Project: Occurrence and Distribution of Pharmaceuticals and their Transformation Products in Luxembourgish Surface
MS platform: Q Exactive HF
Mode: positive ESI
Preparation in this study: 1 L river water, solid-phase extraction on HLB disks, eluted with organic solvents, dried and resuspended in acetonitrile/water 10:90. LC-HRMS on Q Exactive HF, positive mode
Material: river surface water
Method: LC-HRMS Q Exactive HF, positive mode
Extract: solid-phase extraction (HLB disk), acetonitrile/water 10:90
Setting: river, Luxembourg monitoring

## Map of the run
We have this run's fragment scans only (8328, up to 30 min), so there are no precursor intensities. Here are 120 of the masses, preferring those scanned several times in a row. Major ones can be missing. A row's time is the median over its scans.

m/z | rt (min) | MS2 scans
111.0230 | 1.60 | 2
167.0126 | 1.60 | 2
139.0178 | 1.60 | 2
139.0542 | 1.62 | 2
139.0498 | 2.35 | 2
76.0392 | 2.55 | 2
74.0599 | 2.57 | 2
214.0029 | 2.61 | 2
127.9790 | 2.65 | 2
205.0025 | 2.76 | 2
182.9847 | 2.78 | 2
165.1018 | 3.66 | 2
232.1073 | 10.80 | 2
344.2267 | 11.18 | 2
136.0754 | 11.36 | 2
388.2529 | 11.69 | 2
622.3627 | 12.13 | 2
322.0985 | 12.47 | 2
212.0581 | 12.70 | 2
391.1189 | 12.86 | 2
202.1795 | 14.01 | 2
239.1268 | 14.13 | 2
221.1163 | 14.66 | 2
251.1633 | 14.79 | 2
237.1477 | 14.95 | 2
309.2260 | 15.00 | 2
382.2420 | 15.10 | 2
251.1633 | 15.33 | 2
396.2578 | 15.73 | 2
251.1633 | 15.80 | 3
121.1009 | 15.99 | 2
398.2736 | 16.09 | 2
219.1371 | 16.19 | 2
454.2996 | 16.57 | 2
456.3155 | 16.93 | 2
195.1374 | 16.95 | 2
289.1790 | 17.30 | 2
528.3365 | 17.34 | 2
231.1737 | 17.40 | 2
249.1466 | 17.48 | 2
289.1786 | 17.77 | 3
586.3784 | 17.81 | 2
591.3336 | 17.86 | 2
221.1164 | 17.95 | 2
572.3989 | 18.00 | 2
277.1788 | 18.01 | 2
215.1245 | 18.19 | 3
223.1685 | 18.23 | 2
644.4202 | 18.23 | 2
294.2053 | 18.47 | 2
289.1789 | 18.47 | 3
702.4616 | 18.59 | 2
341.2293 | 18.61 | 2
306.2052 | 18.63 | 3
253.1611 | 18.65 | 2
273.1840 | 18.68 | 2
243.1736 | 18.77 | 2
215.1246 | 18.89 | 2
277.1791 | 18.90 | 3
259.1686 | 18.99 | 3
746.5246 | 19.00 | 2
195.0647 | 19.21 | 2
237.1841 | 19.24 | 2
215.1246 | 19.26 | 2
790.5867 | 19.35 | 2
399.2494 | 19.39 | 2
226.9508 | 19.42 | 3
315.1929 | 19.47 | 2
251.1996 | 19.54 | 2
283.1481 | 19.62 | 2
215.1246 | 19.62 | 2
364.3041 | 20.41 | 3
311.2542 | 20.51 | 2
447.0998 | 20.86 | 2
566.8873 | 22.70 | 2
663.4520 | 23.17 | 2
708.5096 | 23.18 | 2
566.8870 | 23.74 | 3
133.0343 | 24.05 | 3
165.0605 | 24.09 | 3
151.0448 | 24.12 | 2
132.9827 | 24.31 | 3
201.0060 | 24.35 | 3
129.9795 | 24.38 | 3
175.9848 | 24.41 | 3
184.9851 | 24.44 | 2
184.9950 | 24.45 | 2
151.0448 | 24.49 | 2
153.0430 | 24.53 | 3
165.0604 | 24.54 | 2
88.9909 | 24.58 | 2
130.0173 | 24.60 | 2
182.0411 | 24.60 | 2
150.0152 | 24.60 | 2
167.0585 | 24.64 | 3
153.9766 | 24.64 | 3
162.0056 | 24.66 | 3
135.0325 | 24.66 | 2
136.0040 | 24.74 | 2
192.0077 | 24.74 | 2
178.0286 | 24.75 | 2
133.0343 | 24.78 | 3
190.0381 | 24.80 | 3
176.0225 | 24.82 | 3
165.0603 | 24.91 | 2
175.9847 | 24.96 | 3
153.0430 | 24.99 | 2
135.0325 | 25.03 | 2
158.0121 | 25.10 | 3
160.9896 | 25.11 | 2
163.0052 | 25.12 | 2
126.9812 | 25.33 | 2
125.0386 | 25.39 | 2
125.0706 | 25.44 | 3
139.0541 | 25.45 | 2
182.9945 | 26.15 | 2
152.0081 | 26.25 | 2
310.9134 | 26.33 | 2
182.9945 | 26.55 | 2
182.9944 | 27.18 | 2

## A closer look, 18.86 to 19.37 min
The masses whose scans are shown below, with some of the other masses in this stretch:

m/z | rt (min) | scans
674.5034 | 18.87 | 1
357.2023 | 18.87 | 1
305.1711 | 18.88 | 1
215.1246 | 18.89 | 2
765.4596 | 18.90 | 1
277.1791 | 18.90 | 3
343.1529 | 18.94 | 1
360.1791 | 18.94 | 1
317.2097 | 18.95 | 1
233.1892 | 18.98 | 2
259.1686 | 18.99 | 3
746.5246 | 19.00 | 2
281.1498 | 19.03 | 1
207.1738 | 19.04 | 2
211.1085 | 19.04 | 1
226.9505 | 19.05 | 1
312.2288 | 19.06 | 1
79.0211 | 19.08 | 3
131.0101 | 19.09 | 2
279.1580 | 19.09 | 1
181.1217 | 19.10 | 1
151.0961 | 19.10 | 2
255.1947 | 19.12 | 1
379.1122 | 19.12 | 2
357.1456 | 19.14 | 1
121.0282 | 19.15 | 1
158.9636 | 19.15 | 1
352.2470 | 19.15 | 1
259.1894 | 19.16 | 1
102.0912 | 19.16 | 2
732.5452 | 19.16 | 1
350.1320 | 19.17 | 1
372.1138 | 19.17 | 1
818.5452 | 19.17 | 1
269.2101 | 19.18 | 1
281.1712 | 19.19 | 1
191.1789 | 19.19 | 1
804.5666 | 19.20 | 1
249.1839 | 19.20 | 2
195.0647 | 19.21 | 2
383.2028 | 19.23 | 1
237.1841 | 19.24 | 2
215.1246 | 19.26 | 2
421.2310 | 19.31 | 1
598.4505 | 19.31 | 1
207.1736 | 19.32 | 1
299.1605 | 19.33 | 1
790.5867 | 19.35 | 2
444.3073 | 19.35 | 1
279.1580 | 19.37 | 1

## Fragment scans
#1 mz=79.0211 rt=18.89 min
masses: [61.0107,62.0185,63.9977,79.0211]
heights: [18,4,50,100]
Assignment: Best structure, with high confidence: Dimethyl sulfoxide, C[S+](C)[O-] (C2H6OS, [M+H]+). Estimated probability 0.90.
Annotated peaks:
- 61.0107 C2H5S+ (loss of H2O)
- 79.0211 C2H7OS+ (precursor)
Chance of each structure for C2H6OS [M+H]+:
- Dimethyl sulfoxide, C[S+](C)[O-], p=0.90
- not listed, p=0.10

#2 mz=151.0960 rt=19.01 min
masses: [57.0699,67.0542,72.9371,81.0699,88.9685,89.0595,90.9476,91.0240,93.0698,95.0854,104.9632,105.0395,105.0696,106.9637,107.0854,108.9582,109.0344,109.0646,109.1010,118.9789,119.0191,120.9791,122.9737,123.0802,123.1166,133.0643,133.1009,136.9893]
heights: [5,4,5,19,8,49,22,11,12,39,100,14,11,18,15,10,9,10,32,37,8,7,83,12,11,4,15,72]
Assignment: Likely formula C6H14O4 ([M+H]+, ion C6H15O4+). Much of the strong signal is not assigned to this ion.

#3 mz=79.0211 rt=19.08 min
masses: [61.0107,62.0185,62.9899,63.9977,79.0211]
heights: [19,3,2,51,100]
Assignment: Best structure, with high confidence: Dimethyl sulfoxide, C[S+](C)[O-] (C2H6OS, [M+H]+). Estimated probability 0.90.
Annotated peaks:
- 61.0107 C2H5S+ (loss of H2O)
- 62.9899 CH3OS+ (loss of CH4)
- 79.0211 C2H7OS+ (precursor)
Chance of each structure for C2H6OS [M+H]+:
- Dimethyl sulfoxide, C[S+](C)[O-], p=0.90
- not listed, p=0.10

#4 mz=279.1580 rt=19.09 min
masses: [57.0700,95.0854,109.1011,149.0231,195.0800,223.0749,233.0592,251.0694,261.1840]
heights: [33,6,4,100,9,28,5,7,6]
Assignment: Likely formula C16H22O4 ([M+H]+, ion C16H23O4+). Estimated probability 0.89.
Annotated peaks:
- 57.0700 C4H9+
- 95.0854 C7H11+
- 109.1011 C8H13+
- 149.0231 C8H5O3+
- 195.0800 C14H11O+
Chance of each structure for C16H22O4 [M+H]+:
- Diisobutyl phthalate, CC(C)COC(=O)c1ccccc1C(=O)OCC(C)C, p=0.25
- Dibutyl phthalate, CCCCOC(=O)c1ccccc1C(=O)OCCCC, p=0.10
- Octyl hydrogen phthalate, CCCCCCCCOC(=O)c1ccccc1C(=O)O, p=0.10
- 1-O-butyl 2-O-tert-butyl benzene-1,2-dicarboxylate, CCCCOC(=O)c1ccccc1C(=O)OC(C)(C)C, p=0.03
- not listed, p=0.52

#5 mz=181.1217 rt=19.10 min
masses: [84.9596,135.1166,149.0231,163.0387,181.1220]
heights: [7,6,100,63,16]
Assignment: Composition C11H17O2+; not identified further. This scan alone may not settle the call. Much of the strong signal is not assigned to this ion.

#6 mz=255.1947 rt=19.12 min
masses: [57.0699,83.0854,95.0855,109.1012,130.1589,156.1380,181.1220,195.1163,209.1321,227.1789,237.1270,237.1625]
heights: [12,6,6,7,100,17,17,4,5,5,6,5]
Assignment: Composition C15H27O3+; not identified further. This ion alone may not settle the call.

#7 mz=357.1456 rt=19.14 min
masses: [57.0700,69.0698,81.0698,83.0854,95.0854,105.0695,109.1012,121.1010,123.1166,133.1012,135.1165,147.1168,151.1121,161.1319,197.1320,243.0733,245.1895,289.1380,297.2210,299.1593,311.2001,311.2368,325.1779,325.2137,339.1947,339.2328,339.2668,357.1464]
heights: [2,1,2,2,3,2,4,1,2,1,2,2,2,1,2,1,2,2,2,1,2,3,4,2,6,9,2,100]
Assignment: By mass alone: 161.1319 C12H17+, 151.1121 C10H15O+, 147.1168 C11H15+, 135.1165 C10H15+, 133.1012 C10H13+, 123.1166 C9H15+, 121.1010 C9H13+, 109.1012 C8H13+, 105.0695 C8H9+, 95.0854 C7H11+, 83.0854 C6H11+, 81.0698 C6H9+, 69.0698 C5H9+, 57.0700 C4H9+.

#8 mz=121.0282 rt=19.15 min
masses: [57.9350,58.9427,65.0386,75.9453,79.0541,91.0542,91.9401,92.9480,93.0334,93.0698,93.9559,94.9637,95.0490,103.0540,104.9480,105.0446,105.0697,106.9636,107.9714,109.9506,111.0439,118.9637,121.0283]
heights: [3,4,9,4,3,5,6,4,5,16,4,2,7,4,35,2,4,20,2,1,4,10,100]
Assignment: Tentative composition C7H5O2+.

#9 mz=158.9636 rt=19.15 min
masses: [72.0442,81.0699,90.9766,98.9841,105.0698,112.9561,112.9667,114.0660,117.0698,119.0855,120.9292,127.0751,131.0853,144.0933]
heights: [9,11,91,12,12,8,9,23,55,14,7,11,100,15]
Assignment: Likely salt cluster ion. This scan alone may not settle the call. Estimated probability 0.78.

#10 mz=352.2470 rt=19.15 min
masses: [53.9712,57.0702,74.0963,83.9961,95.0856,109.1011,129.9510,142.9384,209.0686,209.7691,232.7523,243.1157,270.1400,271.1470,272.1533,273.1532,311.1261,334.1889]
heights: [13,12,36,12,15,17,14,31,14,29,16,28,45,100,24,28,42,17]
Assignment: Tentative composition C20H34NO4+. This scan alone may not settle the call.

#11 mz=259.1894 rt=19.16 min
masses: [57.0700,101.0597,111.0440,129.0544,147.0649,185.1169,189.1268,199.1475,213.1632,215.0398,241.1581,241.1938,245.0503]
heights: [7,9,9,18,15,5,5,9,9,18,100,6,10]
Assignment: Likely formula C14H26O4 ([M+H]+, ion C14H27O4+).

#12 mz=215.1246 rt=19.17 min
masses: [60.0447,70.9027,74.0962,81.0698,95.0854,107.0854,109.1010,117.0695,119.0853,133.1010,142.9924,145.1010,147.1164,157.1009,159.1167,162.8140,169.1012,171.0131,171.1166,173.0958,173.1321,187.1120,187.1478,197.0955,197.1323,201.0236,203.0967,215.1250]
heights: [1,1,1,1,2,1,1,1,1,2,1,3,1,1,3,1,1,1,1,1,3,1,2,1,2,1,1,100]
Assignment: Unassigned.

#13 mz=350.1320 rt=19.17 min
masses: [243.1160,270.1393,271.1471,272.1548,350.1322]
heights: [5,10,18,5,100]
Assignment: Likely formula C17H20FN3O2S ([M+H]+, ion C17H21FN3O2S+). Estimated probability 0.74.
Annotated peaks:
- 243.1160 C11H19N2O2S+
- 270.1393 C16H17FN3+ (loss of CH4O2S)
- 271.1471 C16H18FN3+•
- 272.1548 C16H19FN3+ (loss of CH2O2S)
- 350.1322 C17H21FN3O2S+ (precursor)
Chance of each structure for C17H20FN3O2S [M+H]+:
- C=Cc1c(-c2ccc(F)cc2)nc(N(C)S(C)(=O)=O)nc1C(C)C, p=0.27
- not listed, p=0.73

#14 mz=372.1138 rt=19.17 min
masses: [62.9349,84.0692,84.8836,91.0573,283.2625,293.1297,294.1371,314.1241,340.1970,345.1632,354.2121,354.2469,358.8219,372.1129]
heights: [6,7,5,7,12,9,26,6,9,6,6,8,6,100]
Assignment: Elutes with scan 13, and the two masses fit one molecule, C17H20FN3O2S, as [M+H]+ there and [M+Na]+ here. So this ion is probably C17H20FN3NaO2S+.

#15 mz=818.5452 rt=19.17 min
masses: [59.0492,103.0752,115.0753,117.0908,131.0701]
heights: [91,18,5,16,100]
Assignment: Tentative composition C39H80NO16+. Estimated probability 0.58.
Annotated peaks:
- 59.0492 C3H7O+
- 103.0752 C5H11O2+
- 115.0753 C6H11O2+
- 117.0908 C6H13O2+
- 131.0701 C6H11O3+

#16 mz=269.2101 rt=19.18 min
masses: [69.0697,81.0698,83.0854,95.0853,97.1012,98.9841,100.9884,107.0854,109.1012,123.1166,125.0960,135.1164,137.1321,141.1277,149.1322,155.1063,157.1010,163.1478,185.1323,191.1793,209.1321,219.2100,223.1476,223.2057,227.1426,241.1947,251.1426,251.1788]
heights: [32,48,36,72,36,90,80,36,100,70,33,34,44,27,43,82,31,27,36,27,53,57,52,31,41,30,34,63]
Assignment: Tentative composition C16H29O3+. This scan alone may not settle the call. Estimated probability 0.75.
Annotated peaks:
- 69.0697 C5H9+
- 81.0698 C6H9+
- 83.0854 C6H11+
- 95.0853 C7H11+
- 97.1012 C7H13+
- 107.0854 C8H11+
- 109.1012 C8H13+
- 123.1166 C9H15+
- 125.0960 C8H13O+
- 135.1164 C10H15+
- 137.1321 C10H17+
- 141.1277 C9H17O+
- 149.1322 C11H17+
- 155.1063 C9H15O2+
- 163.1478 C12H19+
- 185.1323 C14H17+
- 191.1793 C14H23+ (loss of C2H6O3)
- 223.2057 C15H27O+ (loss of CH2O2)

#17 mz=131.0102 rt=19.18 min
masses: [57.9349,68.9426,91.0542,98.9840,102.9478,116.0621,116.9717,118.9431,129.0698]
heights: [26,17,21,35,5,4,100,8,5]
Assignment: Likely inorganic or metal-containing ion. Estimated probability 0.80.

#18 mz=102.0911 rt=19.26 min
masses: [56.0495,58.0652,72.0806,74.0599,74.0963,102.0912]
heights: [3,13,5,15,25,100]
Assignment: Composition C5H12NO+; not identified further. Estimated probability 0.94.
Annotated peaks:
- 56.0495 C3H6N+ (loss of C2H6O)
- 58.0652 C3H8N+ (loss of C2H4O)
- 72.0806 C4H10N+ (loss of CH2O)
- 74.0599 C3H8NO+ (loss of C2H4)
- 74.0963 C4H12N+ (loss of CO)
- 102.0912 C5H12NO+ (precursor)

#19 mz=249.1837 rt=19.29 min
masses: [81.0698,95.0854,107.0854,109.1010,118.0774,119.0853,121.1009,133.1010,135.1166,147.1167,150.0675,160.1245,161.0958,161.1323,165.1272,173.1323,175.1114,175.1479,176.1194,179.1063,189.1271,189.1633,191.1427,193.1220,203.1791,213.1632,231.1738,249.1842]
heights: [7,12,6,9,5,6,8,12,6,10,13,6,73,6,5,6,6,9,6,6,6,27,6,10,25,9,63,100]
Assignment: Composition C16H25O2+; not identified further. Estimated probability 1.00.
Annotated peaks:
- 81.0698 C6H9+
- 95.0854 C7H11+
- 107.0854 C8H11+
- 109.1010 C8H13+
- 119.0853 C9H11+
- 121.1009 C9H13+
- 133.1010 C10H13+
- 135.1166 C10H15+
- 147.1167 C11H15+
- 150.0675 C9H10O2+•
- 161.0958 C11H13O+ (loss of C5H12O)
- 161.1323 C12H17+ (loss of C4H8O2)
- 165.1272 C11H17O+ (loss of C5H8O)
- 173.1323 C13H17+ (loss of C3H8O2)
- 175.1114 C12H15O+ (loss of C4H10O)
- 175.1479 C13H19+ (loss of C3H6O2)
- 179.1063 C11H15O2+ (loss of C5H10)
- 189.1271 C13H17O+ (loss of C3H8O)
- 189.1633 C14H21+ (loss of C2H4O2)
- 191.1427 C13H19O+ (loss of C3H6O)
- 193.1220 C12H17O2+ (loss of C4H8)
- 203.1791 C15H23+ (loss of CH2O2)
- 213.1632 C16H21+ (loss of 2 H2O)
- 231.1738 C16H23O+ (loss of H2O)
- 249.1842 C16H25O2+ (precursor)

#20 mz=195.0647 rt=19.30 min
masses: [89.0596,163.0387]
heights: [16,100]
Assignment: Likely formula C10H10O4 ([M+H]+, ion C10H11O4+). Estimated probability 1.00. Likely class: Benzene and substituted derivatives.
Annotated peaks:
- 163.0387 C9H7O3+ (loss of CH4O)

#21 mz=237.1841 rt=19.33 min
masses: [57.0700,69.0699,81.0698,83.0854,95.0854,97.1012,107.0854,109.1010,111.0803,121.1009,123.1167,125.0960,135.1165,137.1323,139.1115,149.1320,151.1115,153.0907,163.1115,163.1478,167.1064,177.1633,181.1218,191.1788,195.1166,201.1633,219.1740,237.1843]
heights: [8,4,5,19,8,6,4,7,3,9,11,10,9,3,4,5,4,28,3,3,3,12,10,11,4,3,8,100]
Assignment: Composition C15H25O2+; not identified further. Estimated probability 1.00.
Annotated peaks:
- 57.0700 C4H9+
- 69.0699 C5H9+
- 81.0698 C6H9+
- 83.0854 C6H11+
- 95.0854 C7H11+
- 97.1012 C7H13+
- 107.0854 C8H11+
- 109.1010 C8H13+
- 111.0803 C7H11O+
- 121.1009 C9H13+
- 123.1167 C9H15+
- 125.0960 C8H13O+
- 135.1165 C10H15+
- 137.1323 C10H17+
- 139.1115 C9H15O+ (loss of C6H10O)
- 149.1320 C11H17+ (loss of C4H8O2)
- 151.1115 C10H15O+ (loss of C5H10O)
- 153.0907 C9H13O2+ (loss of C6H12)
- 163.1115 C11H15O+ (loss of C4H10O)
- 163.1478 C12H19+ (loss of C3H6O2)
- 167.1064 C10H15O2+ (loss of C5H10)
- 177.1633 C13H21+ (loss of C2H4O2)
- 181.1218 C11H17O2+ (loss of C4H8)
- 191.1788 C14H23+ (loss of CH2O2)
- 201.1633 C15H21+ (loss of 2 H2O)
- 219.1740 C15H23O+ (loss of H2O)
- 237.1843 C15H25O2+ (precursor)

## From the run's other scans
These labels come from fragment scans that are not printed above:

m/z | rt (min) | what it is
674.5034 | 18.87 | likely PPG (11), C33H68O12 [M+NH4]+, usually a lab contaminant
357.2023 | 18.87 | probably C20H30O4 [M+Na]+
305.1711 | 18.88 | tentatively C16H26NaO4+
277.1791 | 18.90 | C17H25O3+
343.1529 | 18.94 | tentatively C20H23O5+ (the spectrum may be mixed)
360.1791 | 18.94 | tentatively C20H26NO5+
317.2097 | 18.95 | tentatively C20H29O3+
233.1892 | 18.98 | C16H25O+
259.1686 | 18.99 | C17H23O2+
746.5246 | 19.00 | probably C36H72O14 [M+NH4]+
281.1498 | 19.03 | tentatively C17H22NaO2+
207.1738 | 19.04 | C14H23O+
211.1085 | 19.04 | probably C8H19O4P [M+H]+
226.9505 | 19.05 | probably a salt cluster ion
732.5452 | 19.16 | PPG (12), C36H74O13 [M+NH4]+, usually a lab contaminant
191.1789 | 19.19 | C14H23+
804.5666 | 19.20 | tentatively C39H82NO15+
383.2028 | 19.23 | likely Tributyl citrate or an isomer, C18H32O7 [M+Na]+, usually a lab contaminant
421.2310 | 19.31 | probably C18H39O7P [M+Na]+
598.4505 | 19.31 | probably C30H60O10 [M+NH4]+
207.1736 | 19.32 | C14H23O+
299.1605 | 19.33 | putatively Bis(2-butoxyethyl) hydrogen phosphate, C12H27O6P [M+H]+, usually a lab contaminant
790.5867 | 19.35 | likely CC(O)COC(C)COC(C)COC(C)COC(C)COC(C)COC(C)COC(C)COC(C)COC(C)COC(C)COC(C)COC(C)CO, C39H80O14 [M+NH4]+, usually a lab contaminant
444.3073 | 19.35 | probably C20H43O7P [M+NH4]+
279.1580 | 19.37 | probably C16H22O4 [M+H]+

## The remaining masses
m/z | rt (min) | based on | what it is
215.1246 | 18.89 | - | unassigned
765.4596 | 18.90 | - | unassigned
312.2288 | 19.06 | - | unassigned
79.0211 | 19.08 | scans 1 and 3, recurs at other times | Dimethyl sulfoxide, C2H6OS [M+H]+, usually a lab contaminant (perhaps background, or a peak's tail)
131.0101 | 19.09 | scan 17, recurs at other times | probably an inorganic or metal-containing ion (perhaps background, or a peak's tail)
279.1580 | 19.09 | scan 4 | probably C16H22O4 [M+H]+
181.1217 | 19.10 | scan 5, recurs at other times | probably C11H17O2+ (the spectrum may be mixed) (perhaps background, or a peak's tail)
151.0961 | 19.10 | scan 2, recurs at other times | probably C6H14O4 [M+H]+ (the spectrum may be mixed) (perhaps background, or a peak's tail)
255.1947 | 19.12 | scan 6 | probably C15H27O3+
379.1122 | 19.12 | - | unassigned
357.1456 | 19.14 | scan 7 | unassigned
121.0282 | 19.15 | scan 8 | tentatively C7H5O2+
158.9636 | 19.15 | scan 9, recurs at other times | probably a salt cluster ion (perhaps background, or a peak's tail)
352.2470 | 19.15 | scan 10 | tentatively C20H34NO4+
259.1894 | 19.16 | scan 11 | probably C14H26O4 [M+H]+
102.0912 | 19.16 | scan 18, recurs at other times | C5H12NO+ (perhaps background, or a peak's tail)
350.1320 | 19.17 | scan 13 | probably C17H20FN3O2S [M+H]+
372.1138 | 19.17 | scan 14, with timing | probably [M+Na]+ of the molecule that gives 350.1320 (C17H20FN3O2S)
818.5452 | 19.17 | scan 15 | tentatively C39H80NO16+
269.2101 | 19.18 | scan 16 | tentatively C16H29O3+
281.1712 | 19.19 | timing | probably [M+Na]+ of the molecule that gives 259.1894 (C14H26O4)
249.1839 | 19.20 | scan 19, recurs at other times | C16H25O2+ (perhaps background, or a peak's tail)
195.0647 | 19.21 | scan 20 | probably C10H10O4 [M+H]+
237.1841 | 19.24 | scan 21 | C15H25O2+
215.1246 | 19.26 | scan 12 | unassigned

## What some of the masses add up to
- At 19.16 min, 2 masses probably come from one molecule, C14H26O4: 259.1894 [M+H]+ and 281.1712 [M+Na]+.
- At 19.17 min, 2 masses probably come from one molecule, C17H20FN3O2S: 350.1320 [M+H]+ and 372.1138 [M+Na]+.